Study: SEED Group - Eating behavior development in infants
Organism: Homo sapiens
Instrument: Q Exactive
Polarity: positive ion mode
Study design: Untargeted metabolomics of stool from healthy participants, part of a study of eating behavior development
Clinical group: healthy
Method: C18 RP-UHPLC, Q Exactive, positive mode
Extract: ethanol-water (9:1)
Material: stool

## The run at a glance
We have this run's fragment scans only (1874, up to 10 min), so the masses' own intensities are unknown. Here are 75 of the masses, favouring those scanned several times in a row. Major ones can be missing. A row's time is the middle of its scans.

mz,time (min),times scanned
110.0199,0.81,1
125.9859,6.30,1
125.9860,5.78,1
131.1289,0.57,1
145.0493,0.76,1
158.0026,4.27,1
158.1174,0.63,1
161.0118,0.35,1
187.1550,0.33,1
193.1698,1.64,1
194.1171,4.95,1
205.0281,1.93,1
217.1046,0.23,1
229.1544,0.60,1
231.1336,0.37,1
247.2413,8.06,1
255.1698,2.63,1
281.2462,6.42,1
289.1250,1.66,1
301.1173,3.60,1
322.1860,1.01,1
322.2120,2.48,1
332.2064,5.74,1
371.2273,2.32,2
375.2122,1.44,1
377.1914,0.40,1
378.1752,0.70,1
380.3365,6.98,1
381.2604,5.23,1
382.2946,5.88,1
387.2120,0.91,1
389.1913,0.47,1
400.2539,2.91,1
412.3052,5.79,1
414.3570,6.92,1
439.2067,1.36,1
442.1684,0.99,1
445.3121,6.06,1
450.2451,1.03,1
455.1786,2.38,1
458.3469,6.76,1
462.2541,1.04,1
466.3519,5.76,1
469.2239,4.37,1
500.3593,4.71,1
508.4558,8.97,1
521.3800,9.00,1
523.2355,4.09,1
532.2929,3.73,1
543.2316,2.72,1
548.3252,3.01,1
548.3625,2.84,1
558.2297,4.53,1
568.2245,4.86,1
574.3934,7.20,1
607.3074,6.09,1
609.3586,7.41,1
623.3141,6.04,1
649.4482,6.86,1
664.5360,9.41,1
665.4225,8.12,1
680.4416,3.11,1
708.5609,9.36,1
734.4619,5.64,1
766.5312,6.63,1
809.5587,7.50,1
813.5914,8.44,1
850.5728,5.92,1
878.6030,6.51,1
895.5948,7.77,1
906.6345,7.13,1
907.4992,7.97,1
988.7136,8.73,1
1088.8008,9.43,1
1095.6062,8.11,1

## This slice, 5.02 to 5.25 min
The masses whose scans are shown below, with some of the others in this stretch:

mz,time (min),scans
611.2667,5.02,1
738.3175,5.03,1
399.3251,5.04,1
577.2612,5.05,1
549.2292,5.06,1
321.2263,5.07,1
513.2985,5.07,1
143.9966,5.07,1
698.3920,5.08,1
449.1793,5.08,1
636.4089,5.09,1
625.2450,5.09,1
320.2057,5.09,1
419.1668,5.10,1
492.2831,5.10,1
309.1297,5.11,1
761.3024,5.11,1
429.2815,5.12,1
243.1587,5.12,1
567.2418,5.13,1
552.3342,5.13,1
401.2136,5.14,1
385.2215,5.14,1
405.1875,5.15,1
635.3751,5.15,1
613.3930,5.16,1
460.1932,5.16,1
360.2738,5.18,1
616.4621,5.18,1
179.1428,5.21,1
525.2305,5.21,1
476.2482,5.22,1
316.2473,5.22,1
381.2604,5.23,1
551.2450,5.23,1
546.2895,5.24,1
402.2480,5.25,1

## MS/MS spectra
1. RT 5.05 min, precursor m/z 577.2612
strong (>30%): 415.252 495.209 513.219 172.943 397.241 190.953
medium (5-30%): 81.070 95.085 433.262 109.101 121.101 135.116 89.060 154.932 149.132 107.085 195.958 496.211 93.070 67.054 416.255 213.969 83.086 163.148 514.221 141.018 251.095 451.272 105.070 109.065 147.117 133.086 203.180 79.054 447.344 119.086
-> Fragments with one fitting formula: 163.148 C12H19+, 149.132 C11H17+, 147.117 C11H15+, 135.116 C10H15+, 121.101 C9H13+, 119.086 C9H11+, 109.101 C8H13+, 109.065 C7H9O+, 107.085 C8H11+, 105.070 C8H9+, 95.085 C7H11+, 93.070 C7H9+, 89.060 C4H9O2+, 83.086 C6H11+, 81.070 C6H9+, 79.054 C6H7+, 67.054 C5H7+. Formula: undetermined. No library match.

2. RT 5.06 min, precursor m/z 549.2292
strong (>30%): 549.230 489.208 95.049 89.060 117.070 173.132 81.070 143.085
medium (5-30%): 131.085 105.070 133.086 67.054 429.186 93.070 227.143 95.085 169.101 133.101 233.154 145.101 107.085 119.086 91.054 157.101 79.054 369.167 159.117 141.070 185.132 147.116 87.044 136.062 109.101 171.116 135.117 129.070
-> Mass differences fit C2H4O2 to 489.208, C6H12O6 to 369.167. Fragments with one fitting formula: 173.132 C13H17+, 171.116 C13H15+, 169.101 C13H13+, 159.117 C12H15+, 157.101 C12H13+, 147.116 C11H15+, 145.101 C11H13+, 143.085 C11H11+, 141.070 C11H9+, 135.117 C10H15+, 131.085 C10H11+, 129.070 C10H9+, 119.086 C9H11+, 117.070 C9H9+, 109.101 C8H13+, 107.085 C8H11+, 105.070 C8H9+, 95.085 C7H11+, 93.070 C7H9+, 91.054 C7H7+, 89.060 C4H9O2+, 87.044 C4H7O2+, 81.070 C6H9+, 79.054 C6H7+, 67.054 C5H7+. Formula: undetermined. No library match.

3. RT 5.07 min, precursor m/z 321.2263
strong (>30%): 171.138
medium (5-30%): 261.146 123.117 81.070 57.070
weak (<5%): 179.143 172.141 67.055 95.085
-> Tentatively CCCCC(CC)C(=O)OCCOCCOCCOCCO (C16H32O6, [M+H]+).
Ranked candidates for C16H32O6 [M+H]+:
CCCCC(CC)C(=O)OCCOCCOCCOCCO (0.66)
other (0.34)
Assigned peaks:
171.138 C10H19O2+
123.117 C9H15+
81.070 C6H9+
57.070 C4H9+

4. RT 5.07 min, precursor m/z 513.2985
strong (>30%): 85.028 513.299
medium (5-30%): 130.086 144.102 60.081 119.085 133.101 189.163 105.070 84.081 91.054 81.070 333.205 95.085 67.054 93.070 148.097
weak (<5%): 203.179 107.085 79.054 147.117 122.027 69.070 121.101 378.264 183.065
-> Fragments with one fitting formula: 148.097 C6H14NO3+, 119.085 C9H11+, 105.070 C8H9+, 95.085 C7H11+, 93.070 C7H9+, 91.054 C7H7+, 85.028 C4H5O2+, 84.081 C5H10N+, 81.070 C6H9+, 67.054 C5H7+, 60.081 C3H10N+. Ranked ion formulas (unconfirmed): C26H45N2O6S+ 0.30. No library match.

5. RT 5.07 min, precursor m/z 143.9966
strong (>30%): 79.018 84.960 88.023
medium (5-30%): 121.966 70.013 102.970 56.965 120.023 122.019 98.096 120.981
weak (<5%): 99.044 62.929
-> Fragments with one fitting formula: 79.018 C5H3O+. Formula: undetermined. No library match.

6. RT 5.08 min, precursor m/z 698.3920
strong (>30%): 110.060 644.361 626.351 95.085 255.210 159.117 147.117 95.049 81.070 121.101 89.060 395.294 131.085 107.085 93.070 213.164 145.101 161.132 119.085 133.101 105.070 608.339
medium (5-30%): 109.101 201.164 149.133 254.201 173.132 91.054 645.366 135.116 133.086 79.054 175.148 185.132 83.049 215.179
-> Mass differences fit 3 H2O to 644.361. Fragments with one fitting formula: 173.132 C13H17+, 161.132 C12H17+, 159.117 C12H15+, 149.133 C11H17+, 147.117 C11H15+, 145.101 C11H13+, 135.116 C10H15+, 131.085 C10H11+, 121.101 C9H13+, 119.085 C9H11+, 109.101 C8H13+, 107.085 C8H11+, 105.070 C8H9+, 95.085 C7H11+, 93.070 C7H9+, 91.054 C7H7+, 89.060 C4H9O2+, 83.049 C5H7O+, 81.070 C6H9+, 79.054 C6H7+. Formula: undetermined. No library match.

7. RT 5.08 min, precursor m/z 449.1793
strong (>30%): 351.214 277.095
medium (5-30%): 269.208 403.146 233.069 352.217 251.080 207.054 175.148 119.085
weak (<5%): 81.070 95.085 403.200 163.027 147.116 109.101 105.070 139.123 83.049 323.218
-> Likely formula C18H34O9S ([M+Na]+, ion C18H34NaO9S+). This ion alone may not settle the call.
Assigned peaks:
351.214 C18H32NaO5+ loss of H2O4S
269.208 C14H30NaO3+
175.148 C13H19+
119.085 C9H11+
95.085 C7H11+
81.070 C6H9+

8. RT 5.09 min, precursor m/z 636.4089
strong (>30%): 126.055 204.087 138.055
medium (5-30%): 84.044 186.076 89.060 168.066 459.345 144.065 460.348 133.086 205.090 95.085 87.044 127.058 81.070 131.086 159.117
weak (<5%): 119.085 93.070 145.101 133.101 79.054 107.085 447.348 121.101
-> Ranked ion formulas (unconfirmed): C35H58NO9+ 0.60. If C35H58NO9+: assigned ions: 459.345 C29H47O4+, 204.087 C8H14NO5+, 186.076 C8H12NO4+, 168.066 C8H10NO3+, 159.117 C12H15+, 145.101 C11H13+, 131.086 C10H11+, 119.085 C9H11+, 95.085 C7H11+, 93.070 C7H9+, 87.044 C4H7O2+, 81.070 C6H9+. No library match.

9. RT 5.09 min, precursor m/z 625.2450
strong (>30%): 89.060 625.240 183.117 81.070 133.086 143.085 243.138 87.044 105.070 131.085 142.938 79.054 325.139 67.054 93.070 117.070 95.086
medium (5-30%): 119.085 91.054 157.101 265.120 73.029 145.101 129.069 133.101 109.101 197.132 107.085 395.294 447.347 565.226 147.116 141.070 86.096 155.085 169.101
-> Mass differences fit C2H4O2 to 565.226. Fragments with one fitting formula: 169.101 C13H13+, 157.101 C12H13+, 155.085 C12H11+, 147.116 C11H15+, 145.101 C11H13+, 143.085 C11H11+, 141.070 C11H9+, 131.085 C10H11+, 129.069 C10H9+, 119.085 C9H11+, 117.070 C9H9+, 109.101 C8H13+, 107.085 C8H11+, 105.070 C8H9+, 95.086 C7H11+, 93.070 C7H9+, 91.054 C7H7+, 89.060 C4H9O2+, 87.044 C4H7O2+, 86.096 C5H12N+, 81.070 C6H9+, 79.054 C6H7+, 73.029 C3H5O2+, 67.054 C5H7+. Ranked ion formulas (unconfirmed): C25H41N2O16+ 0.26. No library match.

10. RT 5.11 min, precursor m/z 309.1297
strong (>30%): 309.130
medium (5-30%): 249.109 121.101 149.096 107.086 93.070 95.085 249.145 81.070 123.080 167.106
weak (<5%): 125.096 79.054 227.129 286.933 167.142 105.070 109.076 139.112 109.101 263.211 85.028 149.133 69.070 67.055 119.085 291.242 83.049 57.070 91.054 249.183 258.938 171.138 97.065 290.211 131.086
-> Likely formula C14H22O6 ([M+Na]+, ion C14H22NaO6+).
Assigned peaks:
309.130 precursor
249.109 C12H18NaO4+ loss of C2H4O2
227.129 C12H19O4+ loss of C2H3NaO2
171.138 C10H19O2+
167.142 C11H19O+
167.106 C10H15O2+
149.133 C11H17+
149.096 C10H13O+
139.112 C9H15O+
131.086 C10H11+
125.096 C8H13O+
123.080 C8H11O+
121.101 C9H13+
119.085 C9H11+
109.101 C8H13+
107.086 C8H11+
105.070 C8H9+
97.065 C6H9O+
95.085 C7H11+
93.070 C7H9+
91.054 C7H7+
85.028 C4H5O2+
83.049 C5H7O+
81.070 C6H9+
79.054 C6H7+
69.070 C5H9+
67.055 C5H7+
57.070 C4H9+

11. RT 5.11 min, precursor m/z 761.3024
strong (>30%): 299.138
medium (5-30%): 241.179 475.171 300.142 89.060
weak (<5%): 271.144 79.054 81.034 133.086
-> [M+H]+ of C39H44N4O12; a weak lead is Bilirubin glucuronide, C=CC1=C(C)C(=Cc2[nH]c(Cc3[nH]c(C=C4NC(=O)C(C)=C4C=C)c(C)c3CCC(=O)O)c(CCC(=O)OC3OC(C(=O)O)C(O)C(O)C3O)c2C)NC1=O or something close to it. Likely class: Tetrapyrroles and derivatives.
Ranked candidates for C39H44N4O12 [M+H]+:
Bilirubin glucuronide, C=CC1=C(C)C(=Cc2[nH]c(Cc3[nH]c(C=C4NC(=O)C(C)=C4C=C)c(C)c3CCC(=O)O)c(CCC(=O)OC3OC(C(=O)O)C(O)C(O)C3O)c2C)NC1=O (0.23)
mono(glucosyluronic acid)bilirubin, C=CC1=C(C)C(=Cc2[nH]c(Cc3[nH]c(C=C4NC(=O)C(C)=C4C=C)c(C)c3CCC(=O)OC3OC(C(=O)O)C(O)C(O)C3O)c(CCC(=O)O)c2C)NC1=O (0.21)
C=CC1=C(C)C(=Cc2[nH]c(Cc3[nH]c(C=C4NC(=O)C(C)=C4C=C)c(C)c3CCC(=O)O)c(CCC(=O)OC3C(O)C(O)OC(C(=O)O)C3O)c2C)NC1=O (0.03)
C=CC1=C(C)C(=Cc2[nH]c(Cc3[nH]c(C=C4NC(=O)C(C)=C4C=C)c(C)c3CCC(=O)O)c(CCC(=O)OC3C(O)OC(C(=O)O)C(O)C3O)c2C)NC1=O (0.03)
other (0.50)
Assigned peaks:
475.171 C23H27N2O9+
299.138 C17H19N2O3+
241.179 C14H25O3+
89.060 C4H9O2+

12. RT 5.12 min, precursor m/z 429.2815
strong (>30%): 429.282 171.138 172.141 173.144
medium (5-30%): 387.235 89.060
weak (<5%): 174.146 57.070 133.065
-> Mass differences fit C3H6 to 387.235. Fragments with one fitting formula: 89.060 C4H9O2+, 57.070 C4H9+. Formula: undetermined. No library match.

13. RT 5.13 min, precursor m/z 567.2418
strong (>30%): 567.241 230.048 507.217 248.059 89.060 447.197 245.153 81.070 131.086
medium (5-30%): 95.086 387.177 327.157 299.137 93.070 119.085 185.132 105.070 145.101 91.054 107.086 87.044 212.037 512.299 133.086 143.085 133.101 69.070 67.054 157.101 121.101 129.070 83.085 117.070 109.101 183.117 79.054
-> Ion formula probably C26H40NaO12+.
Assigned peaks:
567.241 precursor
507.217 C24H36NaO10+ loss of C2H4O2
447.197 C22H32NaO8+
387.177 C20H28NaO6+
327.157 C18H24NaO4+
245.153 C16H21O2+
185.132 C14H17+
183.117 C14H15+
157.101 C12H13+
145.101 C11H13+
143.085 C11H11+
131.086 C10H11+
129.070 C10H9+
121.101 C9H13+
119.085 C9H11+
117.070 C9H9+
109.101 C8H13+
107.086 C8H11+
105.070 C8H9+
95.086 C7H11+
93.070 C7H9+
91.054 C7H7+
89.060 C4H9O2+
87.044 C4H7O2+
83.085 C6H11+
81.070 C6H9+
79.054 C6H7+
69.070 C5H9+
67.054 C5H7+

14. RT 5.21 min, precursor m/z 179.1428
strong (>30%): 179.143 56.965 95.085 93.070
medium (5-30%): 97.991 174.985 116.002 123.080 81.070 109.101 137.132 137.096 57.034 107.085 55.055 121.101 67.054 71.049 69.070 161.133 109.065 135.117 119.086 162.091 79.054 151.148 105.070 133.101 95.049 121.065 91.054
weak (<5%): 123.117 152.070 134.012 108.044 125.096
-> Composition C12H19O+; not identified further.
Assigned peaks:
179.143 precursor
161.133 C12H17+ loss of H2O
151.148 C11H19+ loss of CO
137.132 C10H17+ loss of C2H2O
137.096 C9H13O+ loss of C3H6
135.117 C10H15+ loss of C2H4O
125.096 C8H13O+ loss of C4H6
123.117 C9H15+ loss of C3H4O
123.080 C8H11O+ loss of C4H8
121.101 C9H13+ loss of C3H6O
121.065 C8H9O+ loss of C4H10
119.086 C9H11+ loss of C3H8O
109.101 C8H13+ loss of C4H6O
109.065 C7H9O+ loss of C5H10
107.085 C8H11+ loss of C4H8O
105.070 C8H9+ loss of C4H10O
95.085 C7H11+ loss of C5H8O
95.049 C6H7O+ loss of C6H12
93.070 C7H9+ loss of C5H10O
91.054 C7H7+ loss of C5H12O
81.070 C6H9+ loss of C6H10O
79.054 C6H7+
71.049 C4H7O+
69.070 C5H9+
67.054 C5H7+
57.034 C3H5O+
55.055 C4H7+

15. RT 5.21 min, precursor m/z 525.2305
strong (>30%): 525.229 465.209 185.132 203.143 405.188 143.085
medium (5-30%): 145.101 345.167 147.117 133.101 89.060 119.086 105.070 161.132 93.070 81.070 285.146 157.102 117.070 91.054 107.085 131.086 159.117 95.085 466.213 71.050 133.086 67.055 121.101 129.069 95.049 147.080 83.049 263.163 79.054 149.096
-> Likely formula C24H38O11 ([M+Na]+, ion C24H38NaO11+).
Assigned peaks:
525.229 precursor
465.209 C22H34NaO9+ loss of C2H4O2
405.188 C20H30NaO7+
345.167 C18H26NaO5+
203.143 C14H19O+
185.132 C14H17+
161.132 C12H17+
159.117 C12H15+
157.102 C12H13+
149.096 C10H13O+
147.117 C11H15+
147.080 C10H11O+
145.101 C11H13+
143.085 C11H11+
131.086 C10H11+
129.069 C10H9+
121.101 C9H13+
119.086 C9H11+
117.070 C9H9+
107.085 C8H11+
105.070 C8H9+
95.085 C7H11+
95.049 C6H7O+
93.070 C7H9+
91.054 C7H7+
89.060 C4H9O2+
83.049 C5H7O+
81.070 C6H9+
79.054 C6H7+
71.050 C4H7O+
67.055 C5H7+

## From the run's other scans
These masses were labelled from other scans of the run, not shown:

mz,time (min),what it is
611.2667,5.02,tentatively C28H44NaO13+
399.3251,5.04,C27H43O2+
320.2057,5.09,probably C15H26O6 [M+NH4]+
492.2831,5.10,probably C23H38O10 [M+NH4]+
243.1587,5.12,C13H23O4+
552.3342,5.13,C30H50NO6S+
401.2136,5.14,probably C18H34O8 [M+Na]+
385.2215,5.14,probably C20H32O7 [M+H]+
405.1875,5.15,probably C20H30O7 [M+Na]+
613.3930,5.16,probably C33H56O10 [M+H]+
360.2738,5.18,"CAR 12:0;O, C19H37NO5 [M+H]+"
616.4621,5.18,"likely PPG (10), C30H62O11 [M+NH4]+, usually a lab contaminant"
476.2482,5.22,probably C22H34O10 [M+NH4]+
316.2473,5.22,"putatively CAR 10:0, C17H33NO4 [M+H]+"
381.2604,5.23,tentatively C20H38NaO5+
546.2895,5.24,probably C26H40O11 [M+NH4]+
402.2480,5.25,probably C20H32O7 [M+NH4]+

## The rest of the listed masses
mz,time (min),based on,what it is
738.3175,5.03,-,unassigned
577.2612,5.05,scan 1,unassigned
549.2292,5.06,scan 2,unassigned
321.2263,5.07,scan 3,"tentatively CCCCC(CC)C(=O)OCCOCCOCCOCCO, C16H32O6 [M+H]+, usually a lab contaminant"
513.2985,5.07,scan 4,unassigned
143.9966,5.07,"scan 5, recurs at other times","unassigned (perhaps background, or a peak's tail)"
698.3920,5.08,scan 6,unassigned
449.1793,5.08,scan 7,probably C18H34O9S [M+Na]+
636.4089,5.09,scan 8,unassigned
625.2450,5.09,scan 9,unassigned
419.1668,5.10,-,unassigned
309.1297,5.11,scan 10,probably C14H22O6 [M+Na]+
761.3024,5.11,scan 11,"tentatively Bilirubin glucuronide or an isomer, C39H44N4O12 [M+H]+"
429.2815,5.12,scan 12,unassigned
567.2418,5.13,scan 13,tentatively C26H40NaO12+
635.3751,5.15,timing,probably [M+Na]+ of the molecule that gives 613.3930 (C33H56O10)
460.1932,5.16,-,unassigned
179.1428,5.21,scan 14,C12H19O+
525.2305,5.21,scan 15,probably C24H38O11 [M+Na]+
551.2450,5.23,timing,probably [M+Na]+ of the molecule that gives 546.2895 (C26H40O11)

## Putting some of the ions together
- At 5.16 min, 2 masses probably come from one molecule, C33H56O10: 613.3930 [M+H]+ and 635.3751 [M+Na]+.
- At 5.24 min, 2 masses probably come from one molecule, C26H40O11: 546.2895 [M+NH4]+ and 551.2450 [M+Na]+.